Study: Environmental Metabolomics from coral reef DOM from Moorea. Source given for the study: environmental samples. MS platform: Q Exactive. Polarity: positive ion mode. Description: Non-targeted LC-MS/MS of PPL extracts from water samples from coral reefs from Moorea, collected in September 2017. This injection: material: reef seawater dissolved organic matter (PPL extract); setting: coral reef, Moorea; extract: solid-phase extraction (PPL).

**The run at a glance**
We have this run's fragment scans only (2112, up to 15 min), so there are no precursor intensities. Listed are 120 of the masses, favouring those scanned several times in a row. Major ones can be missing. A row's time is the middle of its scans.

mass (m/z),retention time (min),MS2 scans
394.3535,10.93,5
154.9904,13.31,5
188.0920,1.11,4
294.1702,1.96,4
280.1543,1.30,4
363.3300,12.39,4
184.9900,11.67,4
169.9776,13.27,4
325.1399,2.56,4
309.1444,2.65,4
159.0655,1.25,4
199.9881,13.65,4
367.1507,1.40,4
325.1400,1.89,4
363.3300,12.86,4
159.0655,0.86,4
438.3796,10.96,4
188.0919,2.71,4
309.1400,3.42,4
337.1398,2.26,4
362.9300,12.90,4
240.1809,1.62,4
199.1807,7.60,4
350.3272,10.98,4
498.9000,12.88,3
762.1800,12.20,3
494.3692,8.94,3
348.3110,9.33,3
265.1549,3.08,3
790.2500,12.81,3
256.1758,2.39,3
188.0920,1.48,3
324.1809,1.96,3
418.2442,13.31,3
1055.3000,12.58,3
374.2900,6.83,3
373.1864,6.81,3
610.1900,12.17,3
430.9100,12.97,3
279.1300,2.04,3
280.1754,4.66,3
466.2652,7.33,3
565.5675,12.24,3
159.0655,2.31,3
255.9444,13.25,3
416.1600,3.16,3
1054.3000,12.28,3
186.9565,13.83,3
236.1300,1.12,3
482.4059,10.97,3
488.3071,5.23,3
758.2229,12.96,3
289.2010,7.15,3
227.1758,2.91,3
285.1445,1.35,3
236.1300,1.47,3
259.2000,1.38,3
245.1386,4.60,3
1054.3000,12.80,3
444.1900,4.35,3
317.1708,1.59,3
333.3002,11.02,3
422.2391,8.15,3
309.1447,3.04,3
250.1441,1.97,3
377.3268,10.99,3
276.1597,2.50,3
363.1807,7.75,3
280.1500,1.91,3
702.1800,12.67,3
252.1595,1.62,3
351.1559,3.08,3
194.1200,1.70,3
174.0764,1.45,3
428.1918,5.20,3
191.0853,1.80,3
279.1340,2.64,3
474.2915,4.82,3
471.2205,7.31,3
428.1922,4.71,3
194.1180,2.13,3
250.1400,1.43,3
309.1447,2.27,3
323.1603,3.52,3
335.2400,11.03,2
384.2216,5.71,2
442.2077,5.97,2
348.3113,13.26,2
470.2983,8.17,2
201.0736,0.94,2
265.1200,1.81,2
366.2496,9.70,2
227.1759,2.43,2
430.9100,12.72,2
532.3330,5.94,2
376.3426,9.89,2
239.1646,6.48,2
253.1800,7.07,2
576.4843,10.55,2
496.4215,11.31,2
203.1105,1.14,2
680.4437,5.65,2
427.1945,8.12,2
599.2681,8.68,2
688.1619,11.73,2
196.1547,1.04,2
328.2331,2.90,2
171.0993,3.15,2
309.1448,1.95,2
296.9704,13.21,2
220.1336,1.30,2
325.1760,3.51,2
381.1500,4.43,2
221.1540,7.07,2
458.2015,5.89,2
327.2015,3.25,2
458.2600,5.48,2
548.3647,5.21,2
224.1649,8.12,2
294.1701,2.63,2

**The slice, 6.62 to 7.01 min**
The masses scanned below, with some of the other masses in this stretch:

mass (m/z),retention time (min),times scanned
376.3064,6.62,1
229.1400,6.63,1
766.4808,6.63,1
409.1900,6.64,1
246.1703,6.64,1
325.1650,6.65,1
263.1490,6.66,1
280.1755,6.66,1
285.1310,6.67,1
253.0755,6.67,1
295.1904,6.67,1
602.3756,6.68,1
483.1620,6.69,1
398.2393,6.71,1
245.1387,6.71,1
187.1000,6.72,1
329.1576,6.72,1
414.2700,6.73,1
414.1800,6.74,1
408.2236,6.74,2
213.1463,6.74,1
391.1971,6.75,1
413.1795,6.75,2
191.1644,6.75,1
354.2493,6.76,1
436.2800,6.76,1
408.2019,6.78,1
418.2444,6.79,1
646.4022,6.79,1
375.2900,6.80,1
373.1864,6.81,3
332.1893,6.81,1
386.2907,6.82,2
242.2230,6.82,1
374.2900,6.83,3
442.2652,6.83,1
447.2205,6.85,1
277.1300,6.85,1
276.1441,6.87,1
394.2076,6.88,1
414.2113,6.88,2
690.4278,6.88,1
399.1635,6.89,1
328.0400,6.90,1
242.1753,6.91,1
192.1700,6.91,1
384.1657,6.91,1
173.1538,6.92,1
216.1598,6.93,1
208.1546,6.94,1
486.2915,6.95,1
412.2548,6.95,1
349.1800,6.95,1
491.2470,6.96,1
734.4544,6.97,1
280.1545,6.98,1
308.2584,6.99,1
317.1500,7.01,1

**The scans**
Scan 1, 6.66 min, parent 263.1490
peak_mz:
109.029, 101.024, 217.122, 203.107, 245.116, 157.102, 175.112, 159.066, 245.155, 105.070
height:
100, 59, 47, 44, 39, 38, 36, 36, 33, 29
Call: The ion is C12H23O6+. This ion alone may not settle the call. Estimated probability 0.97.
Annotated peaks:
- 101.024 = C4H5O3+
- 105.070 = C8H9+
- 109.029 = C6H5O2+
- 159.066 = C7H11O4+

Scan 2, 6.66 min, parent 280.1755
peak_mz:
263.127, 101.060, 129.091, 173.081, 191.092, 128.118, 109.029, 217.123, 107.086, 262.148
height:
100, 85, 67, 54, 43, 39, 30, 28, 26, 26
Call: Ion C12H26NO6+, likely [M+NH4]+ of C12H22O6; structure open. This scan alone may not settle the call. Estimated probability 0.92.
Annotated peaks:
- 101.060 = C5H9O2+
- 107.086 = C8H11+
- 109.029 = C6H5O2+
- 129.091 = C7H13O2+
- 191.092 = C8H15O5+ loss of C4H11NO
Chance of each structure for C12H22O6 [M+NH4]+:
- bis(2-methoxypropyl) butanedioate, COC(C)COC(=O)CCC(=O)OCC(C)OC (13%)
- bis(3-methoxypropyl) butanedioate, COCCCOC(=O)CCC(=O)OCCCOC (in silico) (11%)
- bis(2-methoxypropyl) 2-methylpropanedioate, COC(C)COC(=O)C(C)C(=O)OCC(C)OC (3%)
- something else (73%)

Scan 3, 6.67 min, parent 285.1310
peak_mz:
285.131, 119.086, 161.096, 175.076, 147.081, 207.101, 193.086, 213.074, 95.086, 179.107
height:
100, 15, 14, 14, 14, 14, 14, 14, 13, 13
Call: Elutes with scan 2, and the two masses fit one molecule, C12H22O6, as [M+NH4]+ there and [M+Na]+ here. That would make the ion C12H22NaO6+.
Annotated peaks:
- 95.086 = C7H11+
- 119.086 = C9H11+
- 147.081 = C10H11O+
- 161.096 = C11H13O+
- 175.076 = C11H11O2+
- 179.107 = C11H15O2+
- 193.086 = C11H13O3+
- 207.101 = C12H15O3+
- 213.074 = C8H14NaO5+ loss of C4H8O
- 285.131 = precursor

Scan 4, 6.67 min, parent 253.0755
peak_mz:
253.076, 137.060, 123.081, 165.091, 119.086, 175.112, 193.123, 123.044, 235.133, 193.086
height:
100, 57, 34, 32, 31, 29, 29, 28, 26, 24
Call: Tentative composition C14H15NaOP+. This ion alone may not settle the call.

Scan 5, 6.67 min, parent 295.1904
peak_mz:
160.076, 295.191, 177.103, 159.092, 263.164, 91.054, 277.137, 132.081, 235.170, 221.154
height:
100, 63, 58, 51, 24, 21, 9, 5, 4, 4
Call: The ion is C17H27O4+. This scan alone may not settle the call. Some main peaks are unassigned, so the spectrum may be mixed.

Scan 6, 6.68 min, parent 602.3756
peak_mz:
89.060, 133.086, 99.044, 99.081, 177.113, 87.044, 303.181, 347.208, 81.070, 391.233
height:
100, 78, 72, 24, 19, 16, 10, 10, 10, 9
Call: Ion C27H56NO13+, likely [M+NH4]+ of C27H52O13; structure open. Estimated probability 1.00.
Annotated peaks:
- 81.070 = C6H9+
- 87.044 = C4H7O2+
- 89.060 = C4H9O2+
- 99.044 = C5H7O2+
- 99.081 = C6H11O+
- 133.086 = C6H13O3+
- 177.113 = C8H17O4+
- 303.181 = C15H27O6+

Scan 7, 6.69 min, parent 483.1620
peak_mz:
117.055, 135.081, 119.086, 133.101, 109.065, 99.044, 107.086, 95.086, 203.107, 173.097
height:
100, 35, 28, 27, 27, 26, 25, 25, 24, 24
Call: Tentative composition C28H30NaO2P2+. This ion alone may not settle the call.

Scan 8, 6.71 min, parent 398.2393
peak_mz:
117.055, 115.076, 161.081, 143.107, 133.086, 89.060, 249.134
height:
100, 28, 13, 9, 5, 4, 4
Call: Ion C17H36NO9+, likely [M+NH4]+ of C17H32O9; structure open. Estimated probability 0.94.
Annotated peaks:
- 115.076 = C6H11O2+
- 117.055 = C5H9O3+
- 133.086 = C6H13O3+
- 143.107 = C8H15O2+
- 161.081 = C7H13O4+
Chance of each structure for C17H32O9 [M+NH4]+:
- C=COCCOCCOCCOCCOCCOCCOCC(=O)OC (44%)
- C=COCCOCCOCCOCCOCCOCCOCCC(=O)O (5%)
- CCCC(=O)OCCOCCOCCOCCOCCOCC(=O)OC (3%)
- something else (48%)

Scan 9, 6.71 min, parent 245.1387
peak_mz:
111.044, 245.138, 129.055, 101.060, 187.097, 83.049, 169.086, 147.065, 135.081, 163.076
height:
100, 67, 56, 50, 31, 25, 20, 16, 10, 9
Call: The ion is C12H21O5+. Estimated probability 0.99.
Annotated peaks:
- 83.049 = C5H7O+
- 101.060 = C5H9O2+
- 111.044 = C6H7O2+
- 129.055 = C6H9O3+
- 135.081 = C9H11O+
- 147.065 = C6H11O4+ loss of C6H10O
- 163.076 = C10H11O2+
- 169.086 = C9H13O3+ loss of C3H8O2
- 187.097 = C9H15O4+ loss of C3H6O
- 245.138 = precursor

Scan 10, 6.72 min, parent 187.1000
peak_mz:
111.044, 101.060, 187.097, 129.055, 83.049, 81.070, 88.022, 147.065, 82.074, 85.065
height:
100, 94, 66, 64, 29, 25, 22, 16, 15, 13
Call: Fragments with one fitting formula: 81.070 C6H9+.

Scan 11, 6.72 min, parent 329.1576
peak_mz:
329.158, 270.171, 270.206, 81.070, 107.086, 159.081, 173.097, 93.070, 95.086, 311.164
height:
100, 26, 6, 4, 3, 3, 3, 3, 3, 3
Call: The ion is C14H26NaO7+. This ion alone may not settle the call. Estimated probability 0.91.
Annotated peaks:
- 81.070 = C6H9+
- 93.070 = C7H9+
- 95.086 = C7H11+
- 107.086 = C8H11+
- 159.081 = C11H11O+
- 173.097 = C12H13O+
- 329.158 = precursor

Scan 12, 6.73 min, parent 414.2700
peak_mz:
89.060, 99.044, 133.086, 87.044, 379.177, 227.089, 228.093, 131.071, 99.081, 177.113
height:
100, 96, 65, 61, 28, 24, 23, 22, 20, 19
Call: Tentative composition C18H40NO9+. Estimated probability 0.67.
Annotated peaks:
- 87.044 = C4H7O2+
- 89.060 = C4H9O2+
- 99.044 = C5H7O2+
- 99.081 = C6H11O+
- 131.071 = C6H11O3+
- 133.086 = C6H13O3+
- 177.113 = C8H17O4+

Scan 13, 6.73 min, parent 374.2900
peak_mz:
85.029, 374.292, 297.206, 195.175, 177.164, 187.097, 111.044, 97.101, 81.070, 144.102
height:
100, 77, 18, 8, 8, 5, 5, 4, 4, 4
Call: Fragments are those of a acylcarnitine. Mass fits CAR 13:0;O, C20H39NO5, as [M+H]+.
Annotated peaks:
- 81.070 = C6H9+
- 85.029 = C4H5O2+
- 97.101 = C7H13+
- 111.044 = C6H7O2+
- 144.102 = C7H14NO2+
- 177.164 = C13H21+
- 187.097 = C9H15O4+
- 195.175 = C13H23O+
- 297.206 = C17H29O4+
- 374.292 = precursor

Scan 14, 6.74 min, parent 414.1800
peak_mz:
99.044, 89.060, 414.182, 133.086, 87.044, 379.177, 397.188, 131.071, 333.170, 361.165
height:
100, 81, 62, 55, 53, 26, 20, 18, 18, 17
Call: Tentative formulas, best first: C16H34NO7P2+ 0.12. Fragments with one fitting formula: 133.086 C6H13O3+, 131.071 C6H11O3+, 99.044 C5H7O2+, 89.060 C4H9O2+, 87.044 C4H7O2+. Often a marker: 133.086 (polyethylene glycol unit), 89.060 (polyethylene glycol unit); isomers are possible.

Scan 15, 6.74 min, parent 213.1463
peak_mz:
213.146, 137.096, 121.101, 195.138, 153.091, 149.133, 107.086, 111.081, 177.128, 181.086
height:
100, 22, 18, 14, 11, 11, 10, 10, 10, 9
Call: The ion is C10H22NaO3+. This ion alone may not settle the call.

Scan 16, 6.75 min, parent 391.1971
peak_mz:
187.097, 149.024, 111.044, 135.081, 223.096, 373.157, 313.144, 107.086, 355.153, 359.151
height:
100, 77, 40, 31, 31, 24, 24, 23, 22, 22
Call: Ion C18H31O9+, likely [M+H]+ of C18H30O9; structure open. This scan alone may not settle the call. Estimated probability 0.92.
Annotated peaks:
- 107.086 = C8H11+
- 111.044 = C6H7O2+
- 135.081 = C9H11O+
- 149.024 = C8H5O3+
- 187.097 = C9H15O4+

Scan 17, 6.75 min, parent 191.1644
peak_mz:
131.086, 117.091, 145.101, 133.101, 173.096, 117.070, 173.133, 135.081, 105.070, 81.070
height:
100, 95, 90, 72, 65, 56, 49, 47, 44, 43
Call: Ion C10H23O3+, likely [M+H]+ of C10H22O3; structure open. Some main peaks are unassigned, so the spectrum may be mixed.

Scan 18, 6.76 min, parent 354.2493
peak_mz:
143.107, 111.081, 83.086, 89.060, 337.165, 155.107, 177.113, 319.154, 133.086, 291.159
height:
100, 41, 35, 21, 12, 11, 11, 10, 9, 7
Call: Ion C16H36NO7+, likely [M+NH4]+ of C16H32O7; structure open. Estimated probability 0.98.
Annotated peaks:
- 83.086 = C6H11+
- 89.060 = C4H9O2+
- 111.081 = C7H11O+
- 133.086 = C6H13O3+
- 143.107 = C8H15O2+
- 155.107 = C9H15O2+
- 177.113 = C8H17O4+

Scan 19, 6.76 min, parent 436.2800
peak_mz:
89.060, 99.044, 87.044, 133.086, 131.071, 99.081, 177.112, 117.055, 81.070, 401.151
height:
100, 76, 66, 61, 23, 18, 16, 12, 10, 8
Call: Tentative composition C23H38N3O5+. This scan alone may not settle the call. Estimated probability 0.78.
Annotated peaks:
- 81.070 = C6H9+
- 87.044 = C4H7O2+
- 99.044 = C5H7O2+
- 99.081 = C6H11O+
- 117.055 = C5H9O3+
- 131.071 = C6H11O3+

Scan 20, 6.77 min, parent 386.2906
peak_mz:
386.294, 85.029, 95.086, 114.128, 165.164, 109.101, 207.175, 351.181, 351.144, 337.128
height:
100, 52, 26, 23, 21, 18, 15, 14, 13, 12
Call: Tentative formulas, best first: C21H40NO5+ 0.43. Fragments with one fitting formula: 165.164 C12H21+, 114.128 C7H16N+, 109.101 C8H13+, 95.086 C7H11+, 85.029 C4H5O2+.

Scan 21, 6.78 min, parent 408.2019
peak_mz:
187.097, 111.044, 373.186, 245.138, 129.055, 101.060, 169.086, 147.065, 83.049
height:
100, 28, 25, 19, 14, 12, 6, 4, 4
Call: Tentative composition C21H30NO7+. This ion alone may not settle the call. Estimated probability 0.87.
Annotated peaks:
- 101.060 = C5H9O2+
- 111.044 = C6H7O2+
- 129.055 = C6H9O3+
- 147.065 = C6H11O4+
- 169.086 = C9H13O3+
- 187.097 = C9H15O4+
- 245.138 = C12H21O5+

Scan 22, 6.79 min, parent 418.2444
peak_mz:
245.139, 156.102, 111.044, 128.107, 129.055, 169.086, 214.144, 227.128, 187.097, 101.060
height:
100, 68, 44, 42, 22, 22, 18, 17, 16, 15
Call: The ion is C20H36NO8+. Estimated probability 0.97.
Annotated peaks:
- 101.060 = C5H9O2+
- 111.044 = C6H7O2+
- 128.107 = C7H14NO+
- 129.055 = C6H9O3+
- 156.102 = C8H14NO2+
- 169.086 = C9H13O3+
- 187.097 = C9H15O4+
- 214.144 = C11H20NO3+
- 227.128 = C12H19O4+
- 245.139 = C12H21O5+

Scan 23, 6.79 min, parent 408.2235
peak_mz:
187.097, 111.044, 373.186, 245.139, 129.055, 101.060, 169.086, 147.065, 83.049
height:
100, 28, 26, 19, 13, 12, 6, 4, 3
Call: Ion C18H34NO9+, likely [M+NH4]+ of C18H30O9; structure open. Estimated probability 0.99.
Annotated peaks:
- 101.060 = C5H9O2+
- 111.044 = C6H7O2+
- 129.055 = C6H9O3+
- 169.086 = C9H13O3+
- 187.097 = C9H15O4+
- 245.139 = C12H21O5+
- 373.186 = C18H29O8+ loss of H2O + NH3
Chance of each structure for C18H30O9 [M+NH4]+:
- CC(COC(=O)CCCCC(=O)O)OCC(C)OC(=O)CCCCC(=O)O (19%)
- CC(COCC(C)OC(=O)CCCCC(=O)O)OC(=O)CCCCC(=O)O (in silico) (8%)
- something else (73%)

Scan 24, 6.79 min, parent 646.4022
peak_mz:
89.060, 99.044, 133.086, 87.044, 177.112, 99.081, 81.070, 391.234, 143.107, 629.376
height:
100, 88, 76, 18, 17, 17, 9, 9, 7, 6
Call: Ion C29H60NO14+, likely [M+NH4]+ of C29H56O14; structure open. Estimated probability 0.98. Class: Carboxylic acids and derivatives.
Annotated peaks:
- 81.070 = C6H9+
- 87.044 = C4H7O2+
- 89.060 = C4H9O2+
- 99.044 = C5H7O2+
- 99.081 = C6H11O+
- 133.086 = C6H13O3+
- 143.107 = C8H15O2+
- 177.112 = C8H17O4+
- 629.376 = C29H57O14+ loss of NH3
Chance of each structure for C29H56O14 [M+NH4]+:
- C#CCOCCOCCOCCOCCOCCOCCOCCOCCOCCOCCOCCOCCOCCO (21%)
- something else (79%)

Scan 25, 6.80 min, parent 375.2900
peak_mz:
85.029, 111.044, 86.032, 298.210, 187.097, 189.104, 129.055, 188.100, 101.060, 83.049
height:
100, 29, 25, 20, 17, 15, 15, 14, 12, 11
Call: Tentative formulas, best first: C24H39O3+ 0.28. Fragments with one fitting formula: 129.055 C6H9O3+, 111.044 C6H7O2+, 101.060 C5H9O2+, 85.029 C4H5O2+, 83.049 C5H7O+.

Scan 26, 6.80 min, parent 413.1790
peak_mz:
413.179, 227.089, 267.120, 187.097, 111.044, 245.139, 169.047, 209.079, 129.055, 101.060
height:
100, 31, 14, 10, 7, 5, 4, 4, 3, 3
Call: Comes out with scan 16, and the two masses fit one molecule, C18H30O9, as [M+H]+ there and [M+Na]+ here. So this ion is probably C18H30NaO9+.
Annotated peaks:
- 101.060 = C5H9O2+
- 111.044 = C6H7O2+
- 129.055 = C6H9O3+
- 169.047 = C6H10NaO4+
- 187.097 = C9H15O4+
- 209.079 = C9H14NaO4+
- 227.089 = C9H16NaO5+
- 245.139 = C12H21O5+
- 267.120 = C12H20NaO5+
- 413.179 = precursor

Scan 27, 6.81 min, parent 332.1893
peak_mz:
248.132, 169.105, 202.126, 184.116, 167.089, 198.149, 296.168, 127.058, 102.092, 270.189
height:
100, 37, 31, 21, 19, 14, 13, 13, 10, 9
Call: Ion C16H30NO4S+, likely [M+H]+ of C16H29NO4S; structure open. Estimated probability 0.91.
Annotated peaks:
- 102.092 = C5H12NO+
- 127.058 = C7H11S+
- 167.089 = C10H15S+
- 169.105 = C10H17S+
- 184.116 = C10H18NS+
- 198.149 = C11H20NO2+
- 202.126 = C10H20NOS+
- 248.132 = C11H22NO3S+ loss of C5H8O
- 270.189 = C15H28NOS+ loss of CH2O3
- 296.168 = C16H26NO2S+ loss of 2 H2O

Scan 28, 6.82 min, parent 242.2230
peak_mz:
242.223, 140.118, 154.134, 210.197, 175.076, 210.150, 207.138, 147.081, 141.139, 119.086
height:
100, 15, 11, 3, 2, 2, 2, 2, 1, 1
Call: Ion C13H28N3O+, likely [M+H]+ of C13H27N3O; structure open. Estimated probability 0.82.
Annotated peaks:
- 119.086 = C9H11+
- 140.118 = C7H14N3+
- 141.139 = C8H17N2+
- 154.134 = C8H16N3+ loss of C5H12O
- 210.197 = C12H24N3+ loss of CH4O
- 242.223 = precursor

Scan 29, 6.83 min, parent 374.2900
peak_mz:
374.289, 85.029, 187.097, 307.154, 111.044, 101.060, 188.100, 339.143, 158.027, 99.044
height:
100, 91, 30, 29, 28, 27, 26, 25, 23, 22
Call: The ion is C20H40NO5+.

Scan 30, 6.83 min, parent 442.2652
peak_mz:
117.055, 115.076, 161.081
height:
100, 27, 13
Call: Ion C19H40NO10+, likely [M+NH4]+ of C19H36O10; structure open. Estimated probability 0.97.
Annotated peaks:
- 115.076 = C6H11O2+
- 117.055 = C5H9O3+
- 161.081 = C7H13O4+
Chance of each structure:
- C=COCCOCCOCCOCCOCCOCCOCCOCC(=O)OC as [M+NH4]+ (46%)
- NCCOCCOCCOCCOCCOCCOCCOCCOCCC(=O)O as [M+H]+ (6%)
- C=COCCOCCOCCOCCOCCOCCOCCOCCC(=O)O as [M+NH4]+ (4%)
- COC(=O)COCCOCCOCCOCCOCCOCCOCCOCCN as [M+H]+ (4%)
- COC(=O)COCCOCCOCCOCCOCCOCC(=O)OC(C)(C)C as [M+NH4]+ (3%)
- something else (37%)

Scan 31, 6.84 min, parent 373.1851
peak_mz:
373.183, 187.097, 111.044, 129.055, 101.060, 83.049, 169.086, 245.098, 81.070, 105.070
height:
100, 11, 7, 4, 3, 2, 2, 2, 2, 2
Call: Comes out with scan 16, and the two masses fit one molecule, C18H30O9, as [M+H]+ there and [M+H-H2O]+ here. From this scan alone: The ion at 187.097 would be the monomer if this is a proton-bound dimer. Tentative formulas, best first: C18H29O8+ 0.28. Fragments with one fitting formula: 129.055 C6H9O3+, 111.044 C6H7O2+, 105.070 C8H9+, 101.060 C5H9O2+, 83.049 C5H7O+, 81.070 C6H9+.

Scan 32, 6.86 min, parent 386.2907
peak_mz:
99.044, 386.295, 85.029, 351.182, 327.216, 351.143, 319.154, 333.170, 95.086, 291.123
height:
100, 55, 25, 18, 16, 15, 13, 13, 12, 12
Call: Tentative formulas, best first: C21H40NO5+ 0.21. Precursor loses C3H9N to 327.216. Fragments with one fitting formula: 99.044 C5H7O2+, 95.086 C7H11+, 85.029 C4H5O2+.

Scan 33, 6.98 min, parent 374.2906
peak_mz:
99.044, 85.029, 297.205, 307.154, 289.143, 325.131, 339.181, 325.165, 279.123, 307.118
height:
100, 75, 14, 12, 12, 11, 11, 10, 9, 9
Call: Tentative formulas, best first: C20H40NO5+ 0.12. Fragments with one fitting formula: 99.044 C5H7O2+, 85.029 C4H5O2+.

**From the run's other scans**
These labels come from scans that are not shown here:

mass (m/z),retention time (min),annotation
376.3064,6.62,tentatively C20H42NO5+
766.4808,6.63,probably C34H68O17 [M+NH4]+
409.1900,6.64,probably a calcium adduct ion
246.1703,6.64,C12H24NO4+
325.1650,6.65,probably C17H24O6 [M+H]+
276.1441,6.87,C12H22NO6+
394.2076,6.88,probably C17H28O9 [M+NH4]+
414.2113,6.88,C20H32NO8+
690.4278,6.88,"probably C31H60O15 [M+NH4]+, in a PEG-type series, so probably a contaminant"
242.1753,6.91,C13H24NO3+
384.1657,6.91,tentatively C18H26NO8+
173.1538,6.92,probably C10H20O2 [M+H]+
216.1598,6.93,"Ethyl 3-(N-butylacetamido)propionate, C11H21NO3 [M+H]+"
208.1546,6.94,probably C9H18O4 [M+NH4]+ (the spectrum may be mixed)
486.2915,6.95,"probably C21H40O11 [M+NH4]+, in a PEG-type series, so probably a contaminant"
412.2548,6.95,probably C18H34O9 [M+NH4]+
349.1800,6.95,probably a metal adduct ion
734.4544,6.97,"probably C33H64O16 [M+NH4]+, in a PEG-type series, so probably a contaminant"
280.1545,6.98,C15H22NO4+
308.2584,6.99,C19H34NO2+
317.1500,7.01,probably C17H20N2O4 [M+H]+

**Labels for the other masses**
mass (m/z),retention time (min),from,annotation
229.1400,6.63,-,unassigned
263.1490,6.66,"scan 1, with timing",probably [M+H]+ of the molecule that gives 280.1755 (C12H22O6)
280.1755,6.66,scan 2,probably C12H22O6 [M+NH4]+
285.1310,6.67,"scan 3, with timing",probably [M+Na]+ of the molecule that gives 280.1755 (C12H22O6)
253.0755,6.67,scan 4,tentatively C14H15NaOP+
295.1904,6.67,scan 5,probably C17H27O4+ (the spectrum may be mixed)
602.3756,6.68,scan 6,"probably C27H52O13 [M+NH4]+, in a PEG-type series, so probably a contaminant"
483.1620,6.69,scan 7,tentatively C28H30NaO2P2+
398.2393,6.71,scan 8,"probably C17H32O9 [M+NH4]+, in a PEG-type series, so probably a contaminant"
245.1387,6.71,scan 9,C12H21O5+
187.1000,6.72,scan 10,unassigned
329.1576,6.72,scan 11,probably C14H26NaO7+
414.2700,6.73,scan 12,tentatively C18H40NO9+
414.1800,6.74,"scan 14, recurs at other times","unassigned (perhaps background, or a peak's tail)"
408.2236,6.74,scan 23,probably C18H30O9 [M+NH4]+
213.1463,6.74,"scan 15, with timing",probably [M+Na]+ of the molecule that gives 191.1644 (C10H22O3)
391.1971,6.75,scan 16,probably C18H30O9 [M+H]+
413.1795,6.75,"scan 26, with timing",probably [M+Na]+ of the molecule that gives 391.1971 (C18H30O9)
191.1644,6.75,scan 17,probably C10H22O3 [M+H]+ (the spectrum may be mixed)
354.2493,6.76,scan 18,probably C16H32O7 [M+NH4]+
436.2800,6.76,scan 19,tentatively C23H38N3O5+
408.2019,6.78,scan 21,tentatively C21H30NO7+
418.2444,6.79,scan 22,C20H36NO8+
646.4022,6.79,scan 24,"probably C29H56O14 [M+NH4]+, in a PEG-type series, so probably a contaminant"
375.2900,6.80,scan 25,unassigned
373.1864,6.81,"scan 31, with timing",probably [M+H-H2O]+ of the molecule that gives 391.1971 (C18H30O9)
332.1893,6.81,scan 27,probably C16H29NO4S [M+H]+
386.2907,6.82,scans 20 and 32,unassigned
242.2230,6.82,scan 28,probably C13H27N3O [M+H]+
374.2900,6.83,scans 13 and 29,"CAR 13:0;O, C20H39NO5 [M+H]+"
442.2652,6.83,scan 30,"probably C19H36O10 [M+NH4]+, in a PEG-type series, so probably a contaminant"
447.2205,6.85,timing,"probably [M+Na]+ of the molecule that gives 442.2652 (C19H36O10), in a PEG-type series, so probably a contaminant"
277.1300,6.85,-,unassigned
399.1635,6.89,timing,probably [M+Na]+ of the molecule that gives 394.2076 (C17H28O9)
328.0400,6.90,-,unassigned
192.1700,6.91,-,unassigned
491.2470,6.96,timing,"probably [M+Na]+ of the molecule that gives 486.2915 (C21H40O11), in a PEG-type series, so probably a contaminant"

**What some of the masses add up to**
- At 6.66 min, 3 masses probably come from one molecule, C12H22O6: 280.1755 [M+NH4]+, 263.1490 [M+H]+ and 285.1310 [M+Na]+.
- At 6.75 min, 3 masses probably come from one molecule, C18H30O9: 391.1971 [M+H]+, 413.1795 [M+Na]+ and 373.1864 [M+H-H2O]+.
- At 6.75 min, 2 masses probably come from one molecule, C10H22O3: 191.1644 [M+H]+ and 213.1463 [M+Na]+.
- At 6.83 min, 2 masses probably come from one molecule, C19H36O10, in a PEG-type series, so probably a contaminant: 442.2652 [M+NH4]+ and 447.2205 [M+Na]+.
- At 6.88 min, 2 masses probably come from one molecule, C17H28O9: 394.2076 [M+NH4]+ and 399.1635 [M+Na]+.
- At 6.95 min, 2 masses probably come from one molecule, C21H40O11, in a PEG-type series, so probably a contaminant: 486.2915 [M+NH4]+ and 491.2470 [M+Na]+.